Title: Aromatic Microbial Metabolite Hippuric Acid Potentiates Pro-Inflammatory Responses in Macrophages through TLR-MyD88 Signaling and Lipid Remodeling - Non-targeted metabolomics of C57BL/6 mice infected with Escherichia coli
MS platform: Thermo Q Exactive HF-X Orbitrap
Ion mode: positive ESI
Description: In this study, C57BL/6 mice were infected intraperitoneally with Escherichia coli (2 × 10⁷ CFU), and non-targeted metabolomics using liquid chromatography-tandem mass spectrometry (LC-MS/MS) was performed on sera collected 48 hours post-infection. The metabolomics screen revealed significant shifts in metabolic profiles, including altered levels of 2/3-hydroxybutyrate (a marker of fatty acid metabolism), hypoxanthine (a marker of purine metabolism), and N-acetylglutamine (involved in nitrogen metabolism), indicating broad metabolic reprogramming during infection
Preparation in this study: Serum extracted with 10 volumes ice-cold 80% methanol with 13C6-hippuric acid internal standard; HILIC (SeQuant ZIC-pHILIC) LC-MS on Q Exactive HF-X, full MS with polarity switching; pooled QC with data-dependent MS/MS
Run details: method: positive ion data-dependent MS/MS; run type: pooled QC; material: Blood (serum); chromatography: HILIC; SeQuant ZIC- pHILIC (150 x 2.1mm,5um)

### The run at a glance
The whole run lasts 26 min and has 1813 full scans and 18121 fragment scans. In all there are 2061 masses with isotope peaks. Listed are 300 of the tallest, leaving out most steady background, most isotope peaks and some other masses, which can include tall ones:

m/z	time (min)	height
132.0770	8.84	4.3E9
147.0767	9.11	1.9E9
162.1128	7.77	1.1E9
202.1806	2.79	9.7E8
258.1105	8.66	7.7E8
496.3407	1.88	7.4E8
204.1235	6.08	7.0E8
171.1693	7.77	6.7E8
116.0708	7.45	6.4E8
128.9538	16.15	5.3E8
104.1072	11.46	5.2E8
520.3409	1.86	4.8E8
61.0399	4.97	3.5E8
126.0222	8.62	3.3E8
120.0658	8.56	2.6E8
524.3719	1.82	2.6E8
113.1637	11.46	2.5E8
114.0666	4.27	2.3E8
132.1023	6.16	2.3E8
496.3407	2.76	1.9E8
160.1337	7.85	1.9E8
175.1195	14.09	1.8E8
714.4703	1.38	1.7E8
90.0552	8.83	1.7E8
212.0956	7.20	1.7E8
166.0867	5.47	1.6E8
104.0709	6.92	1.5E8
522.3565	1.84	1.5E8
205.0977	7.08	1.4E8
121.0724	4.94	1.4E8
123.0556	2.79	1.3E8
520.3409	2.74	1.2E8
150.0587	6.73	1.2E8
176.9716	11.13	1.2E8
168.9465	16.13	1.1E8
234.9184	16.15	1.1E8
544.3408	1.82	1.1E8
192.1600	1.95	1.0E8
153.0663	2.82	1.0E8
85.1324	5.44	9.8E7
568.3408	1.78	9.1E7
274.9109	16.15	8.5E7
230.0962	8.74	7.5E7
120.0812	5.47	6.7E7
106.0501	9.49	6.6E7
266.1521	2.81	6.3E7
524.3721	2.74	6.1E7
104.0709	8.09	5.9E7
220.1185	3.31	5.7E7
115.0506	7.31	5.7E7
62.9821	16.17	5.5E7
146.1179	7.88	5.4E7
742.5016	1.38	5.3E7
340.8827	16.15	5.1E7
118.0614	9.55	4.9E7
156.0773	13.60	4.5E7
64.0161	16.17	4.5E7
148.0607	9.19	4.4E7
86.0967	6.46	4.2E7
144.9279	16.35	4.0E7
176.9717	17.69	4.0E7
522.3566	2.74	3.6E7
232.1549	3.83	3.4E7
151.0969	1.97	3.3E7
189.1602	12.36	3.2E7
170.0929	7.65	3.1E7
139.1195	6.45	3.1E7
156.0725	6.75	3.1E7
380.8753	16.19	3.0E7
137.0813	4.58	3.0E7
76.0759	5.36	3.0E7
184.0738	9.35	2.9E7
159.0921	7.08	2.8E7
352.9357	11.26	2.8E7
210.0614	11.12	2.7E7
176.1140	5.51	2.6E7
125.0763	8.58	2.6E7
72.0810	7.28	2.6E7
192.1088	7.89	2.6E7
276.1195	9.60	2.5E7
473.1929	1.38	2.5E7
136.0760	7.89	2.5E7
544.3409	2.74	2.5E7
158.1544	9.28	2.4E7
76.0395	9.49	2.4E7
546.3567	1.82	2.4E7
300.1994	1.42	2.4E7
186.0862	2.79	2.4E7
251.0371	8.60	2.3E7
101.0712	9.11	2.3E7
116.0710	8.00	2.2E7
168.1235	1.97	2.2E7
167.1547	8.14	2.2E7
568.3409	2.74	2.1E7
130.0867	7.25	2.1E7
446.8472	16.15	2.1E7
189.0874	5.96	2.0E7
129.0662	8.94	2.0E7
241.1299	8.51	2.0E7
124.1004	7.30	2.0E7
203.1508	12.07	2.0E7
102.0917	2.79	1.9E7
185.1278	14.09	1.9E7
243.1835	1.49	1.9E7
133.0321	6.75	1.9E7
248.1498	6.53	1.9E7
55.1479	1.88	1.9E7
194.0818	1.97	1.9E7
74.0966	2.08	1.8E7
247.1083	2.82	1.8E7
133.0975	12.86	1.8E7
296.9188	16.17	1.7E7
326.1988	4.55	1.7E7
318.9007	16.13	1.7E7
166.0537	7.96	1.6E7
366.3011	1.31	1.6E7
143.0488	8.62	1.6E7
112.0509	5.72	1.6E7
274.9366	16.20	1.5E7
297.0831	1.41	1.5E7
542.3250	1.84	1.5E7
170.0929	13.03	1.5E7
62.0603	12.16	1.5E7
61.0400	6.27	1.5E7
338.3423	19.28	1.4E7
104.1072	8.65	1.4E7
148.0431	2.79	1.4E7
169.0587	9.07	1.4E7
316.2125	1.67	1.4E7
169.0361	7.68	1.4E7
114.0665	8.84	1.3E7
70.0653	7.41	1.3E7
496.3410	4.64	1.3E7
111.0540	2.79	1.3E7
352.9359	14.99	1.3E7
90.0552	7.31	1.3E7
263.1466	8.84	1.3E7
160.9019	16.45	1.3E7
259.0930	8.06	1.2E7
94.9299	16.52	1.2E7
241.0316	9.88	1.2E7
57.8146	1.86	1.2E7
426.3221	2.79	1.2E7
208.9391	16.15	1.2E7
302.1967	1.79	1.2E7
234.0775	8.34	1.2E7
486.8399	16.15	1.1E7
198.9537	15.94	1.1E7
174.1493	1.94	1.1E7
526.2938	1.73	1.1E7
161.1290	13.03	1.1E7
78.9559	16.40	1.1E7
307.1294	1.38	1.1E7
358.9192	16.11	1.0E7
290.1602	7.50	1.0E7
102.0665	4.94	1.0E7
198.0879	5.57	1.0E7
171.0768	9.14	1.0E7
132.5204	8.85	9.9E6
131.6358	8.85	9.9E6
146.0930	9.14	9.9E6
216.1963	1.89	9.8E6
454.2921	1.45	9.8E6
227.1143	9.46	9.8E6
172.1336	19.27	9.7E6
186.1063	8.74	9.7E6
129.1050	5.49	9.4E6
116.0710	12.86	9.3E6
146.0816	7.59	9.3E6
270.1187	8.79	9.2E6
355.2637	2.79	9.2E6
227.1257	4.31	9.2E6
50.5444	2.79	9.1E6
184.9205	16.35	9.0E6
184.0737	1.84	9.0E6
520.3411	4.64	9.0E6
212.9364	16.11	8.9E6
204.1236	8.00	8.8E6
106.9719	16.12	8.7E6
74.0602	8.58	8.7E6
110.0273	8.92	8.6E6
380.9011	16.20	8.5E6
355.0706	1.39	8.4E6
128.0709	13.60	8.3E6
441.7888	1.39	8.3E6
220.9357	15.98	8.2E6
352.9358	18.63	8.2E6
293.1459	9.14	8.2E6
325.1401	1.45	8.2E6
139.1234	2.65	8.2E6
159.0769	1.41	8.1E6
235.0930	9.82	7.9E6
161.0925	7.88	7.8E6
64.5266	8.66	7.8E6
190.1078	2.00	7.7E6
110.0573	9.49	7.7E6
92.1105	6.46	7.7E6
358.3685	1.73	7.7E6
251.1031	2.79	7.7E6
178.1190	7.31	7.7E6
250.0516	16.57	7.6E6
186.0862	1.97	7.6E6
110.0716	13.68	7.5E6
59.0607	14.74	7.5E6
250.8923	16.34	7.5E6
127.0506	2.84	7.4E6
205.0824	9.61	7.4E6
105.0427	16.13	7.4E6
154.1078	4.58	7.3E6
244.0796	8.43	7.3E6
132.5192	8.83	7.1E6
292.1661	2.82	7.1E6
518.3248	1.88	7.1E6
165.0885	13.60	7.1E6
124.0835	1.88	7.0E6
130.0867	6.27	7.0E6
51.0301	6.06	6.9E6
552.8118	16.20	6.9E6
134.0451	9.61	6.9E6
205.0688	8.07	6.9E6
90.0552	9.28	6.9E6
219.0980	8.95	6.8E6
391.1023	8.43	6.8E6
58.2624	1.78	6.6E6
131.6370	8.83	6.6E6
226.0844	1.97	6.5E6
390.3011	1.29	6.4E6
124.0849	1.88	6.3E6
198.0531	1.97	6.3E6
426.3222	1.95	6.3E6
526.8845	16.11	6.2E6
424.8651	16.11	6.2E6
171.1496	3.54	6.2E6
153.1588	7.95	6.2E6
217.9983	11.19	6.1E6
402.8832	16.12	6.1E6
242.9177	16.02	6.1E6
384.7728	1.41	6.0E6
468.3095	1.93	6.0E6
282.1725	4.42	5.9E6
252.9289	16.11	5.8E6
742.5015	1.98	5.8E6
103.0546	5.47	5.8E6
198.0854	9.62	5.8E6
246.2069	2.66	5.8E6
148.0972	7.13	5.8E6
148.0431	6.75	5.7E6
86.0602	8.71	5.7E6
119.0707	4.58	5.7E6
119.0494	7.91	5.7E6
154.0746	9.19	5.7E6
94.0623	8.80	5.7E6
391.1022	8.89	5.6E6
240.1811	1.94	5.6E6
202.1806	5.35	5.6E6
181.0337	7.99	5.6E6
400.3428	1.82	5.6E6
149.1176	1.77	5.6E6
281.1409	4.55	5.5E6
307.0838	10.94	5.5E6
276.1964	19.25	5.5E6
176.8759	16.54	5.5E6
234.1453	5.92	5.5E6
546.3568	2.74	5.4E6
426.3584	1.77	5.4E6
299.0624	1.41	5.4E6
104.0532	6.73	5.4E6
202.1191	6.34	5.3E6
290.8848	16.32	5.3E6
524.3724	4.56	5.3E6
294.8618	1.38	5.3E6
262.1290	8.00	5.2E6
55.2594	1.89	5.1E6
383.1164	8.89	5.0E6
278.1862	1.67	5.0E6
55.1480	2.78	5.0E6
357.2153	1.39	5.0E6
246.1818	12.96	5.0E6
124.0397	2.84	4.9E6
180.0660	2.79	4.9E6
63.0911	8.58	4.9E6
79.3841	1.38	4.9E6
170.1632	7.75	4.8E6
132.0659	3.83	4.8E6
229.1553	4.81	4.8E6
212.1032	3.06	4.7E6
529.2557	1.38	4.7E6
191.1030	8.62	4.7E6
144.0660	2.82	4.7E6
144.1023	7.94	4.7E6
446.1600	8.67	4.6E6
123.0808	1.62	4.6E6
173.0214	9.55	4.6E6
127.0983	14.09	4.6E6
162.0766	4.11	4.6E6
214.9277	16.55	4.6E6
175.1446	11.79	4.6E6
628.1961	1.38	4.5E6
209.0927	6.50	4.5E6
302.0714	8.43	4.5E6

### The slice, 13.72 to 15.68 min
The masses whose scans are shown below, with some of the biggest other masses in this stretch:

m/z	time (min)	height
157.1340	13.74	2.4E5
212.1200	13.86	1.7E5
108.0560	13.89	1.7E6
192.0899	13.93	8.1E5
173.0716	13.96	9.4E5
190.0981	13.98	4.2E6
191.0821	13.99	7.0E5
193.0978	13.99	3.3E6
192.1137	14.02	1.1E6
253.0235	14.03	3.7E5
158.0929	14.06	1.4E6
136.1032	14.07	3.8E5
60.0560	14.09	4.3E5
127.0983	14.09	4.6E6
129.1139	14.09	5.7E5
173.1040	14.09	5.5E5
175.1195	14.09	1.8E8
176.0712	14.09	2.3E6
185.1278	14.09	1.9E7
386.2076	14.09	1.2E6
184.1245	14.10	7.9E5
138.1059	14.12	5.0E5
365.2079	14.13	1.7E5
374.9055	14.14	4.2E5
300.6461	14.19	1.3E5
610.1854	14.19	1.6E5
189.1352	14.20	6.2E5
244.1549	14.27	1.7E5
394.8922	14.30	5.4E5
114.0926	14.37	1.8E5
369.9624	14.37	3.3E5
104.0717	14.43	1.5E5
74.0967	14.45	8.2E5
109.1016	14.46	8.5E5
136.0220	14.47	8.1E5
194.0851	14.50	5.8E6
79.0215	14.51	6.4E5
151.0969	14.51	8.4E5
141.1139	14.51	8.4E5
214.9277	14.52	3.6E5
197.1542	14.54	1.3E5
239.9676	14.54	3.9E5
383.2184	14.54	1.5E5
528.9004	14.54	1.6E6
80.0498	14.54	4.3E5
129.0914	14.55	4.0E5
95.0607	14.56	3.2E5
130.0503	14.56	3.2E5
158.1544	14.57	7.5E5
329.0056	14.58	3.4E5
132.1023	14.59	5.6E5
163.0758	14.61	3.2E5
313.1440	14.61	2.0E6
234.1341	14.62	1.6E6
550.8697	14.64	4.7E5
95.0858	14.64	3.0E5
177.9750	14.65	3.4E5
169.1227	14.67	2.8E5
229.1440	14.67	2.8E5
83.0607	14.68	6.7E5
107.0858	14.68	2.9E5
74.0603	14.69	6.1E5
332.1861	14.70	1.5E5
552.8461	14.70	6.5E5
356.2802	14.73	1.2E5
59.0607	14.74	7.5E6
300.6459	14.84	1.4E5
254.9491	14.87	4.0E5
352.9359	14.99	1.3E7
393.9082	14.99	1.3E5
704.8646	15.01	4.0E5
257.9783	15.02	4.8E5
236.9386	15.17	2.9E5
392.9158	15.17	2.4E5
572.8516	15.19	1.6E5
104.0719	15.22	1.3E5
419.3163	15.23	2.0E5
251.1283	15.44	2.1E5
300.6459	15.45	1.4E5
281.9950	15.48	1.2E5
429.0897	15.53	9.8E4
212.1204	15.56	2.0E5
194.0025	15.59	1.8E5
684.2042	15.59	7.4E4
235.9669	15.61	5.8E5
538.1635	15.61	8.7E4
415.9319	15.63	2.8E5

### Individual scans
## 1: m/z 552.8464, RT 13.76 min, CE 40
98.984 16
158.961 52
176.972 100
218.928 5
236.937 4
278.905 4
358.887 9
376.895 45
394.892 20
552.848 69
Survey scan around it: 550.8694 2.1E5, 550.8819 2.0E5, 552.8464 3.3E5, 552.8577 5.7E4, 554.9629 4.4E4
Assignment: Likely inorganic or metal-containing ion.

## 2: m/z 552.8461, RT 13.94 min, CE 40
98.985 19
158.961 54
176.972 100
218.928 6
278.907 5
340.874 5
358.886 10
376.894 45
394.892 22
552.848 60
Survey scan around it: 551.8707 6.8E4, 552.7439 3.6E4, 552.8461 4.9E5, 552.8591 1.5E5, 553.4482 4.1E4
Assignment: Likely inorganic or metal-containing ion.

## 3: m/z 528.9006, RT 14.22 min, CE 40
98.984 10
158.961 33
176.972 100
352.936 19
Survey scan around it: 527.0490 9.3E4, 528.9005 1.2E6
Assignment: Likely inorganic or metal-containing ion.

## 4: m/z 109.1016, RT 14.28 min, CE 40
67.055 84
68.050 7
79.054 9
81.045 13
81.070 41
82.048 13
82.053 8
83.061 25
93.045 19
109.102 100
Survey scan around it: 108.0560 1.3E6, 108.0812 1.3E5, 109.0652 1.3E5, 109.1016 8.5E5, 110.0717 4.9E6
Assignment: The ion is C8H13+.
Assigned peaks:
- 109.102: C8H13+ (precursor)
- 81.070: C6H9+ (C2H4 lost)
- 79.054: C6H7+ (C2H6 lost)
- 67.055: C5H7+ (C3H6 lost)

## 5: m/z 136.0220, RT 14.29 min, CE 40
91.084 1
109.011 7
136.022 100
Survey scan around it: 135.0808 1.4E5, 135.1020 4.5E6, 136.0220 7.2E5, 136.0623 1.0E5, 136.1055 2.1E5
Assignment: The ion is C7H6NS+. This scan alone may not settle the call.
Assigned peaks:
- 136.022: C7H6NS+ (precursor)
- 109.011: C6H5S+ (HCN lost)

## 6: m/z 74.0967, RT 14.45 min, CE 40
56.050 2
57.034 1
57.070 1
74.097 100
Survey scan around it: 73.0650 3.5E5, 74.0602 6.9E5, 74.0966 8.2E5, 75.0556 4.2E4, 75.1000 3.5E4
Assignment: Ion formula probably C4H12N+.

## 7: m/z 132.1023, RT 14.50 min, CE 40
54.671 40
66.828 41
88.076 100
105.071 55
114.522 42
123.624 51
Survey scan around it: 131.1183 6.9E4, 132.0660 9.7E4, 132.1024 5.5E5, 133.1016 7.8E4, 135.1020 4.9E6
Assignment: Ion formula probably C6H14NO2+. This ion alone may not settle the call. Some main peaks are unassigned, so the spectrum may be mixed.

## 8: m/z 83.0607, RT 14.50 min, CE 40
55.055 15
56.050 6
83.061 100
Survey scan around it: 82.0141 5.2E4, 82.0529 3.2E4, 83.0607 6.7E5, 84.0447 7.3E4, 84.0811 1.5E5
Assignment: Likely formula C4H6N2 ([M+H]+, ion C4H7N2+).

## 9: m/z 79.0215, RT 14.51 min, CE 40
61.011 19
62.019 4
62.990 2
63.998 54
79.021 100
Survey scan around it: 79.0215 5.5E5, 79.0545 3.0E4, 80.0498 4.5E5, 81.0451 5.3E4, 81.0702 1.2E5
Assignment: Likely Dimethyl sulfoxide, C[S+](C)[O-] or a close isomer (C2H6OS, [M+H]+).
Possible structures for C2H6OS [M+H]+ (probability):
- 0.45 Dimethyl sulfoxide, C[S+](C)[O-]
- 0.55 something else
Assigned peaks:
- 79.021: C2H7OS+ (precursor)
- 61.011: C2H5S+ (H2O lost)

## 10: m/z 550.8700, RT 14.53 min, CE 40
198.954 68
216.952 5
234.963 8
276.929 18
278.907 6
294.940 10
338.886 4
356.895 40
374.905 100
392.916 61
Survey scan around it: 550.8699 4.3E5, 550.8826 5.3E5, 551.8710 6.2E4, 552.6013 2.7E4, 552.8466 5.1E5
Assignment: Likely inorganic or metal-containing ion. The spectrum may be mixed.

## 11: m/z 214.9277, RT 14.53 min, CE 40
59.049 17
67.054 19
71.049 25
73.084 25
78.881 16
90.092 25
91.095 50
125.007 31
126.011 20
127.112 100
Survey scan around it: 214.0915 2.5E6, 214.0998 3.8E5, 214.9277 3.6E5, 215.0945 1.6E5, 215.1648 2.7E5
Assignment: The ion is CH6KO6P2+. This ion alone may not settle the call. The spectrum may be mixed.

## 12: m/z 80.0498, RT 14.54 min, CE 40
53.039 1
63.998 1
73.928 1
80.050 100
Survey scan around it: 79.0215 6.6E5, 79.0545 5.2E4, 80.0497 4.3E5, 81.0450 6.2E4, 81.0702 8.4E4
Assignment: The ion is C5H6N+.

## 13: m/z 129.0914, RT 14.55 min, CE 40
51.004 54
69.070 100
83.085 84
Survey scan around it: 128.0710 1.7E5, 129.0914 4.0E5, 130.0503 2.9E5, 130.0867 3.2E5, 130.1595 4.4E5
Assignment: Likely formula C7H12O2 ([M+H]+, ion C7H13O2+). The spectrum may be mixed.
Possible structures for C7H12O2 [M+H]+ (probability):
- 0.37 Methyl (Z)-3-hexenoate, CCC=CCC(=O)OC
- 0.13 5-propyloxolan-2-one, CCCC1CCC(=O)O1
- 0.04 2-methoxy-1-(1-methylcyclopropyl)ethanone, COCC(=O)C1(C)CC1
- 0.46 something else
Assigned peaks:
- 83.085: C6H11+ (CH2O2 lost)
- 69.070: C5H9+ (C2H4O2 lost)

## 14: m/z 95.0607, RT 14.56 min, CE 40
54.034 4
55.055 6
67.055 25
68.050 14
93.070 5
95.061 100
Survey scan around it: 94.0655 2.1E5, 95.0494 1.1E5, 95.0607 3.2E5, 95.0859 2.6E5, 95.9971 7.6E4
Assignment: Likely formula C5H6N2 ([M+H]+, ion C5H7N2+). The spectrum may be mixed.

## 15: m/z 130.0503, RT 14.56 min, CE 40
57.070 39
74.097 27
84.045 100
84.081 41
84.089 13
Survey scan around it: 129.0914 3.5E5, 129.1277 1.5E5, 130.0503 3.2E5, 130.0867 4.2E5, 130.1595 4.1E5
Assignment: Likely formula C5H7NO3 ([M+H]+, ion C5H8NO3+). The spectrum may be mixed.

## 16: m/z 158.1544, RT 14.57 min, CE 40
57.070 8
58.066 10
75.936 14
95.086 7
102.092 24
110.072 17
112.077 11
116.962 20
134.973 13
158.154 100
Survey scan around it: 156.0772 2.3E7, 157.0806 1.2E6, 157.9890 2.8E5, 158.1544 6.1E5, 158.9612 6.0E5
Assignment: Ion formula probably C9H20NO+. The spectrum may be mixed.

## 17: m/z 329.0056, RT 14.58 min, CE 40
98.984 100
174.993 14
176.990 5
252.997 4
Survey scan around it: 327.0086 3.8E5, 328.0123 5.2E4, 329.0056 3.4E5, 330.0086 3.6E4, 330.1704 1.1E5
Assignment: Ion formula probably C9H19Cl3O4P+. Likely class: Organic phosphoric acids and derivatives. The selected precursor is its M+2 isotope peak.

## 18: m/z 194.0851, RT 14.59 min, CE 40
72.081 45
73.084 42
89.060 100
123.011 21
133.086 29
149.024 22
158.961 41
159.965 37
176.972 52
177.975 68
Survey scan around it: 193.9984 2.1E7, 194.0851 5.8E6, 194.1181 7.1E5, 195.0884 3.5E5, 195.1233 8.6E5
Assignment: The ion is C7H16NO3S+. This ion alone may not settle the call. Some main peaks are unassigned, so the spectrum may be mixed. The spectrum may be mixed.

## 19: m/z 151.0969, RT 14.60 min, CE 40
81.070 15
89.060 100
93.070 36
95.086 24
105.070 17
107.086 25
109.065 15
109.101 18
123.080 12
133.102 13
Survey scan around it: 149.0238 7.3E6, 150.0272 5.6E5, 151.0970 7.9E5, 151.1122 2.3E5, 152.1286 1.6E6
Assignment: Tentatively Triethylene glycol, OCCOCCOCCO or a related isomer (C6H14O4, [M+H]+).

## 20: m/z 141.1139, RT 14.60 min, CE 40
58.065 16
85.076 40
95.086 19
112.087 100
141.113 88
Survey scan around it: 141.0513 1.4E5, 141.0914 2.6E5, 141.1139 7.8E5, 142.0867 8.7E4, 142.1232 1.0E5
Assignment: Likely Methenamine, C1N2CN3CN1CN(C2)C3 or a close isomer (C6H12N4, [M+H]+).
Possible structures for C6H12N4 [M+H]+ (probability):
- 0.15 Methenamine, C1N2CN3CN1CN(C2)C3
- 0.85 something else
Assigned peaks:
- 141.113: C6H13N4+ (precursor)
- 112.087: C5H10N3+ (CH3N lost)
- 85.076: C4H9N2+ (C2H4N2 lost)
- 58.065: C3H8N+ (C3H5N3 lost)

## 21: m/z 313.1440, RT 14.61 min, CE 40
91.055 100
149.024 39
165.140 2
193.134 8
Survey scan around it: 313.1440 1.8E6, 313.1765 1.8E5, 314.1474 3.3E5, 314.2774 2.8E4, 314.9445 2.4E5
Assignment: Likely Benzyl butyl phthalate, CCCCOC(=O)c1ccccc1C(=O)OCc1ccccc1 or a close isomer (C19H20O4, [M+H]+). Likely class: Benzene and substituted derivatives.
Assigned peaks:
- 149.024: C8H5O3+ (C11H16O lost)
- 91.055: C7H7+

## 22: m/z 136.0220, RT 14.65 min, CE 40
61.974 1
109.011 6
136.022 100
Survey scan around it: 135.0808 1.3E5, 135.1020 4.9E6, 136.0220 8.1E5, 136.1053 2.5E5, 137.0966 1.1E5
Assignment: The ion is C7H6NS+. This scan alone may not settle the call.
Assigned peaks:
- 136.022: C7H6NS+ (precursor)
- 109.011: C6H5S+ (HCN lost)

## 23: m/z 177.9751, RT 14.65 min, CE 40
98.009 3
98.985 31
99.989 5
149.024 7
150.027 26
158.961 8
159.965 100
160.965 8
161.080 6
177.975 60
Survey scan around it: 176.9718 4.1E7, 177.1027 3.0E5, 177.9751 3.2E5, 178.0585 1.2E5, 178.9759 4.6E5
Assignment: The ion is CH7O6P2+. The selected precursor is its M+1 isotope peak.

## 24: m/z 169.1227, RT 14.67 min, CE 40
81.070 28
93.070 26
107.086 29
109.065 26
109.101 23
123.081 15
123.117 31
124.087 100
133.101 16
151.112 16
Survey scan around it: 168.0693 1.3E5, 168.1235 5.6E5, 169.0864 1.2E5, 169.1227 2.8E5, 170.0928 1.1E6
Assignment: Ion formula probably C10H17O2+. The call may need more than this one scan.
Assigned peaks:
- 151.112: C10H15O+ (H2O lost)
- 133.101: C10H13+ (2 H2O lost)
- 123.117: C9H15+ (CH2O2 lost)
- 123.081: C8H11O+ (C2H6O lost)
- 109.101: C8H13+ (C2H4O2 lost)
- 109.065: C7H9O+ (C3H8O lost)
- 107.086: C8H11+ (C2H6O2 lost)
- 93.070: C7H9+ (C3H8O2 lost)
- 81.070: C6H9+ (C4H8O2 lost)

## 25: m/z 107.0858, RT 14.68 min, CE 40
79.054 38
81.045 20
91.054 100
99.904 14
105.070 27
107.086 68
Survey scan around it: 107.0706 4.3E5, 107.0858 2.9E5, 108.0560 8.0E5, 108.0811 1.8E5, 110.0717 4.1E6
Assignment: The ion is C8H11+.
Assigned peaks:
- 107.086: C8H11+ (precursor)
- 91.054: C7H7+ (CH4 lost)
- 79.054: C6H7+ (C2H4 lost)

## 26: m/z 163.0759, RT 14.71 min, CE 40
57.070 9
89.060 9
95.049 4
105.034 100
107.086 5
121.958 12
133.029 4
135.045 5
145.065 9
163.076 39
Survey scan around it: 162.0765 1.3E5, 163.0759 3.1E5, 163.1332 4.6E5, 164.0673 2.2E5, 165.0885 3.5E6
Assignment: Tentatively Allyl benzoate, C=CCOC(=O)c1ccccc1 (C10H10O2, [M+H]+). Likely class: Benzene and substituted derivatives. The spectrum may be mixed.
Possible structures for C10H10O2 [M+H]+ (probability):
- 0.68 Allyl benzoate, C=CCOC(=O)c1ccccc1
- 0.07 Benzoylacetone, CC(=O)CC(=O)c1ccccc1
- 0.04 cyclopropyl benzoate, O=C(OC1CC1)c1ccccc1
- 0.21 something else
Assigned peaks:
- 163.076: C10H11O2+ (precursor)
- 145.065: C10H9O+ (H2O lost)
- 135.045: C8H7O2+ (C2H4 lost)
- 133.029: C8H5O2+ (C2H6 lost)
- 107.086: C8H11+ (C2O2 lost)
- 105.034: C7H5O+ (C3H6O lost)
- 95.049: C6H7O+ (C4H4O lost)

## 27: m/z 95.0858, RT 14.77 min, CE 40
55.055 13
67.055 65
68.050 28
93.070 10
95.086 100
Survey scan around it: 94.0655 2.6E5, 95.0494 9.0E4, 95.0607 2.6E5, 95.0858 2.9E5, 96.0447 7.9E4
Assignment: The ion is C7H11+.
Assigned peaks:
- 95.086: C7H11+ (precursor)
- 67.055: C5H7+ (C2H4 lost)
- 55.055: C4H7+ (C3H4 lost)

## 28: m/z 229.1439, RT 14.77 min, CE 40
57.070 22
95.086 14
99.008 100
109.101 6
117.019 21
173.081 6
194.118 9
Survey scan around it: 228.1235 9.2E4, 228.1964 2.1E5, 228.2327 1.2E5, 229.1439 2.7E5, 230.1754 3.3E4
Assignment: Likely formula C12H20O4 ([M+H]+, ion C12H21O4+). Likely class: Fatty Acyls.
Assigned peaks:
- 173.081: C8H13O4+ (C4H8 lost)
- 117.019: C4H5O4+ (C8H16 lost)
- 109.101: C8H13+ (C4H8O4 lost)
- 99.008: C4H3O3+ (C8H18O lost)
- 95.086: C7H11+ (C5H10O4 lost)
- 57.070: C4H9+ (C8H12O4 lost)

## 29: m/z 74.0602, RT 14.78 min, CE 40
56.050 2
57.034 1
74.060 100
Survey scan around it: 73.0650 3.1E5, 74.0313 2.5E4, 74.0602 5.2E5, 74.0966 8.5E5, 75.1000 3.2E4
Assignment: Likely formula C3H7NO ([M+H]+, ion C3H8NO+). The spectrum may be mixed.
Possible structures for C3H7NO [M+H]+ (probability):
- 0.22 Aminoacetone, CC(=O)CN
- 0.09 Propanamide, CCC(N)=O
- 0.03 2-aminoprop-2-en-1-ol, C=C(N)CO
- 0.66 something else
Assigned peaks:
- 74.060: C3H8NO+ (precursor)
- 57.034: C3H5O+ (NH3 lost)
- 56.050: C3H6N+ (H2O lost)

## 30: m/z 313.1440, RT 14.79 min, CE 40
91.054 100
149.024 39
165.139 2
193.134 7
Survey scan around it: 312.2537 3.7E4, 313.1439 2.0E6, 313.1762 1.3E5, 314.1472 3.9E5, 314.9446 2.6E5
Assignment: Likely Benzyl butyl phthalate, CCCCOC(=O)c1ccccc1C(=O)OCc1ccccc1 or a close isomer (C19H20O4, [M+H]+). Likely class: Benzene and substituted derivatives.
Assigned peaks:
- 149.024: C8H5O3+ (C11H16O lost)
- 91.054: C7H7+

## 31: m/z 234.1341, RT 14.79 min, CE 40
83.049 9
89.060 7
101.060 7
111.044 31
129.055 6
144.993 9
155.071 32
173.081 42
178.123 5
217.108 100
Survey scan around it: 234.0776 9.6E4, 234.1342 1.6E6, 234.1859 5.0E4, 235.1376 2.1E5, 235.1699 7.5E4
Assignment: The ion is C10H20NO5+.
Assigned peaks:
- 217.108: C10H17O5+ (NH3 lost)
- 173.081: C8H13O4+ (C2H7NO lost)
- 155.071: C8H11O3+
- 129.055: C6H9O3+ (C4H11NO2 lost)
- 111.044: C6H7O2+
- 101.060: C5H9O2+ (C5H11NO3 lost)
- 89.060: C4H9O2+ (C6H11NO3 lost)
- 83.049: C5H7O+ (C5H13NO4 lost)

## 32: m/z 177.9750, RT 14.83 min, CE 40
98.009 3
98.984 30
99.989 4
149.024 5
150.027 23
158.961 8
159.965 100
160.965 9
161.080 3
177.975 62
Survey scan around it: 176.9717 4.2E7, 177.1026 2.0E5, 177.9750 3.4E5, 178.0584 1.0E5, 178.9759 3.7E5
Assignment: The ion is CH7O6P2+. The selected precursor is its M+1 isotope peak.

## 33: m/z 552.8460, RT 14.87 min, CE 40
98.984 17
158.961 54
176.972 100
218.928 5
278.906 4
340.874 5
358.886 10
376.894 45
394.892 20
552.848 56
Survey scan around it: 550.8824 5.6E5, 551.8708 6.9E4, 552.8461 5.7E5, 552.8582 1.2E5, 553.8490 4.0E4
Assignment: Likely inorganic or metal-containing ion.

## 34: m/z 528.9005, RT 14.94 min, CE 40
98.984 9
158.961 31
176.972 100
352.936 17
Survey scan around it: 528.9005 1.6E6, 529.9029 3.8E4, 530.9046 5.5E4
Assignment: Likely inorganic or metal-containing ion.

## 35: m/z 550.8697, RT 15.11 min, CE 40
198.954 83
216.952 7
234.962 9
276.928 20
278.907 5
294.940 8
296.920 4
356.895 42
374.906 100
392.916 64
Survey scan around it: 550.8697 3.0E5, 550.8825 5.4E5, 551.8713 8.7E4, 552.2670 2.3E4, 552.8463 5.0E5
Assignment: Likely inorganic or metal-containing ion. The spectrum may be mixed.

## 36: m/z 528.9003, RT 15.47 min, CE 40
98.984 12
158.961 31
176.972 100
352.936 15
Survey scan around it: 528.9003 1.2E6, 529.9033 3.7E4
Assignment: Likely inorganic or metal-containing ion.

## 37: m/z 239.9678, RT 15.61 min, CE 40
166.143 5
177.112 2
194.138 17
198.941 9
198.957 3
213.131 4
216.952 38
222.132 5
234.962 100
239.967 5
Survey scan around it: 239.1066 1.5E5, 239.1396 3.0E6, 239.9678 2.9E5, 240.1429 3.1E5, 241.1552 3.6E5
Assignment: Likely inorganic or metal-containing ion. The spectrum may be mixed.

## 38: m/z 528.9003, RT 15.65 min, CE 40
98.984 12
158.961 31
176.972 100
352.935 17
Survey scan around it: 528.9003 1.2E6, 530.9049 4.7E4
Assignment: Likely inorganic or metal-containing ion.

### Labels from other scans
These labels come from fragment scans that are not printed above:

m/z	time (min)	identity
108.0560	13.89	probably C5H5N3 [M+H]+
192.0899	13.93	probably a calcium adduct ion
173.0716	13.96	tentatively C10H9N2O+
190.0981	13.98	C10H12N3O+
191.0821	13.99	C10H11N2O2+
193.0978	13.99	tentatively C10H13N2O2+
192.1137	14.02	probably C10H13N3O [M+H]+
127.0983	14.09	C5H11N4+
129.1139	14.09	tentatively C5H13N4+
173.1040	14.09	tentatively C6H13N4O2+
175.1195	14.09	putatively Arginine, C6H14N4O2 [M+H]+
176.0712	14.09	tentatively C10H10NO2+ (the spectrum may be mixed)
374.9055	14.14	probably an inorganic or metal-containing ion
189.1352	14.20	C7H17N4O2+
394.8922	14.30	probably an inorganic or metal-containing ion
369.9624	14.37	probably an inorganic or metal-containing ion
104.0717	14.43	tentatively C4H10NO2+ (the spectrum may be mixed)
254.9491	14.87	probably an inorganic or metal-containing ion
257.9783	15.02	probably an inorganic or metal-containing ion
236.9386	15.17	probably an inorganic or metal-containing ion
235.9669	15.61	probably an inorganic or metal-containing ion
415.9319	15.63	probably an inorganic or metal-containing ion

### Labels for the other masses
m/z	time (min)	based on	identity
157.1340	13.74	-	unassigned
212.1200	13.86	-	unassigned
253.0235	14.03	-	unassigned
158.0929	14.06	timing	probably [M+H-NH3]+ of the molecule that gives 175.1195 (putatively Arginine)
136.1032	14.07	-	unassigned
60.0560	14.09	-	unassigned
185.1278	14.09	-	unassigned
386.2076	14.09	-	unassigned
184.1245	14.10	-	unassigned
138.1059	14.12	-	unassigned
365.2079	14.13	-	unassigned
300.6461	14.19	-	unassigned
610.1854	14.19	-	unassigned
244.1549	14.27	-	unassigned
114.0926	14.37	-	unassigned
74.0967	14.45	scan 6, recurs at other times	tentatively C4H12N+ (perhaps background, or a peak's tail)
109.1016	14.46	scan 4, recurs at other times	C8H13+ (perhaps background, or a peak's tail)
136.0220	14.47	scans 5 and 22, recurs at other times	probably C7H6NS+ (perhaps background, or a peak's tail)
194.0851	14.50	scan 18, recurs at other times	probably C7H16NO3S+ (the spectrum may be mixed) (perhaps background, or a peak's tail)
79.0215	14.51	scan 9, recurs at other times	likely Dimethyl sulfoxide or an isomer, C2H6OS [M+H]+, usually a lab contaminant (perhaps background, or a peak's tail)
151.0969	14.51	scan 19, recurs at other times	tentatively Triethylene glycol or an isomer, C6H14O4 [M+H]+, usually a lab contaminant (perhaps background, or a peak's tail)
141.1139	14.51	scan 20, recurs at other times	likely Methenamine or an isomer, C6H12N4 [M+H]+, usually a lab contaminant (perhaps background, or a peak's tail)
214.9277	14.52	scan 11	probably CH6KO6P2+ (the spectrum may be mixed)
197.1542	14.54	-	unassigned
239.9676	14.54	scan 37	probably an inorganic or metal-containing ion
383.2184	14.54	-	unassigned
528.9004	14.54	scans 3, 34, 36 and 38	probably an inorganic or metal-containing ion
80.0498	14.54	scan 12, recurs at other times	probably C5H6N+ (perhaps background, or a peak's tail)
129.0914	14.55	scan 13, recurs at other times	probably C7H12O2 [M+H]+ (the spectrum may be mixed) (perhaps background, or a peak's tail)
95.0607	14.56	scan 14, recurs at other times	probably C5H6N2 [M+H]+ (the spectrum may be mixed) (perhaps background, or a peak's tail)
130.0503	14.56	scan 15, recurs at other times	probably C5H7NO3 [M+H]+ (the spectrum may be mixed) (perhaps background, or a peak's tail)
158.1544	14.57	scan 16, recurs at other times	tentatively C9H20NO+ (the spectrum may be mixed) (perhaps background, or a peak's tail)
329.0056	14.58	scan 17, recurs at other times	perhaps an isotope peak of C9H19Cl3O4P+ (perhaps background, or a peak's tail)
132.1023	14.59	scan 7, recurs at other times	tentatively C6H14NO2+ (the spectrum may be mixed) (perhaps background, or a peak's tail)
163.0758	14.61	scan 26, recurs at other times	tentatively Allyl benzoate, C10H10O2 [M+H]+ (the spectrum may be mixed) (perhaps background, or a peak's tail)
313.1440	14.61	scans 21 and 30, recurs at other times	likely Benzyl butyl phthalate or an isomer, C19H20O4 [M+H]+, usually a lab contaminant (perhaps background, or a peak's tail)
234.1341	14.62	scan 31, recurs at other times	C10H20NO5+ (perhaps background, or a peak's tail)
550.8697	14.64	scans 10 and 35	probably an inorganic or metal-containing ion
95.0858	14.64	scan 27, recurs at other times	C7H11+ (perhaps background, or a peak's tail)
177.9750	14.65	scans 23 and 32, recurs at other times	perhaps an isotope peak of CH7O6P2+ (perhaps background, or a peak's tail)
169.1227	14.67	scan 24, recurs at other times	tentatively C10H17O2+ (perhaps background, or a peak's tail)
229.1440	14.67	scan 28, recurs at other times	probably C12H20O4 [M+H]+ (perhaps background, or a peak's tail)
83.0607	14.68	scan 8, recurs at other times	probably C4H6N2 [M+H]+ (perhaps background, or a peak's tail)
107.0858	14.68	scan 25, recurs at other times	C8H11+ (perhaps background, or a peak's tail)
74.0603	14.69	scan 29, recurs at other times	probably C3H7NO [M+H]+ (the spectrum may be mixed) (perhaps background, or a peak's tail)
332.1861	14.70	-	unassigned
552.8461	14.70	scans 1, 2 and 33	probably an inorganic or metal-containing ion
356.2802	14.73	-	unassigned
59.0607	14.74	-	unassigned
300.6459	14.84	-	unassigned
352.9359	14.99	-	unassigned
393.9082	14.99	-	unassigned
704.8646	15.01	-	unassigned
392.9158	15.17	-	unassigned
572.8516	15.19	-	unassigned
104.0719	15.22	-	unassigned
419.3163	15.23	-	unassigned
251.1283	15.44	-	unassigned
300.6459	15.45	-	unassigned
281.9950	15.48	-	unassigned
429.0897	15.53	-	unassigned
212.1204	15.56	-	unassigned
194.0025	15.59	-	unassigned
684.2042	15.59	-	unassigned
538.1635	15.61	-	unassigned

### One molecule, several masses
- At 14.09 min, 2 masses probably come from one molecule, putatively Arginine (C6H14N4O2): 175.1195 [M+H]+ and 158.0929 [M+H-NH3]+.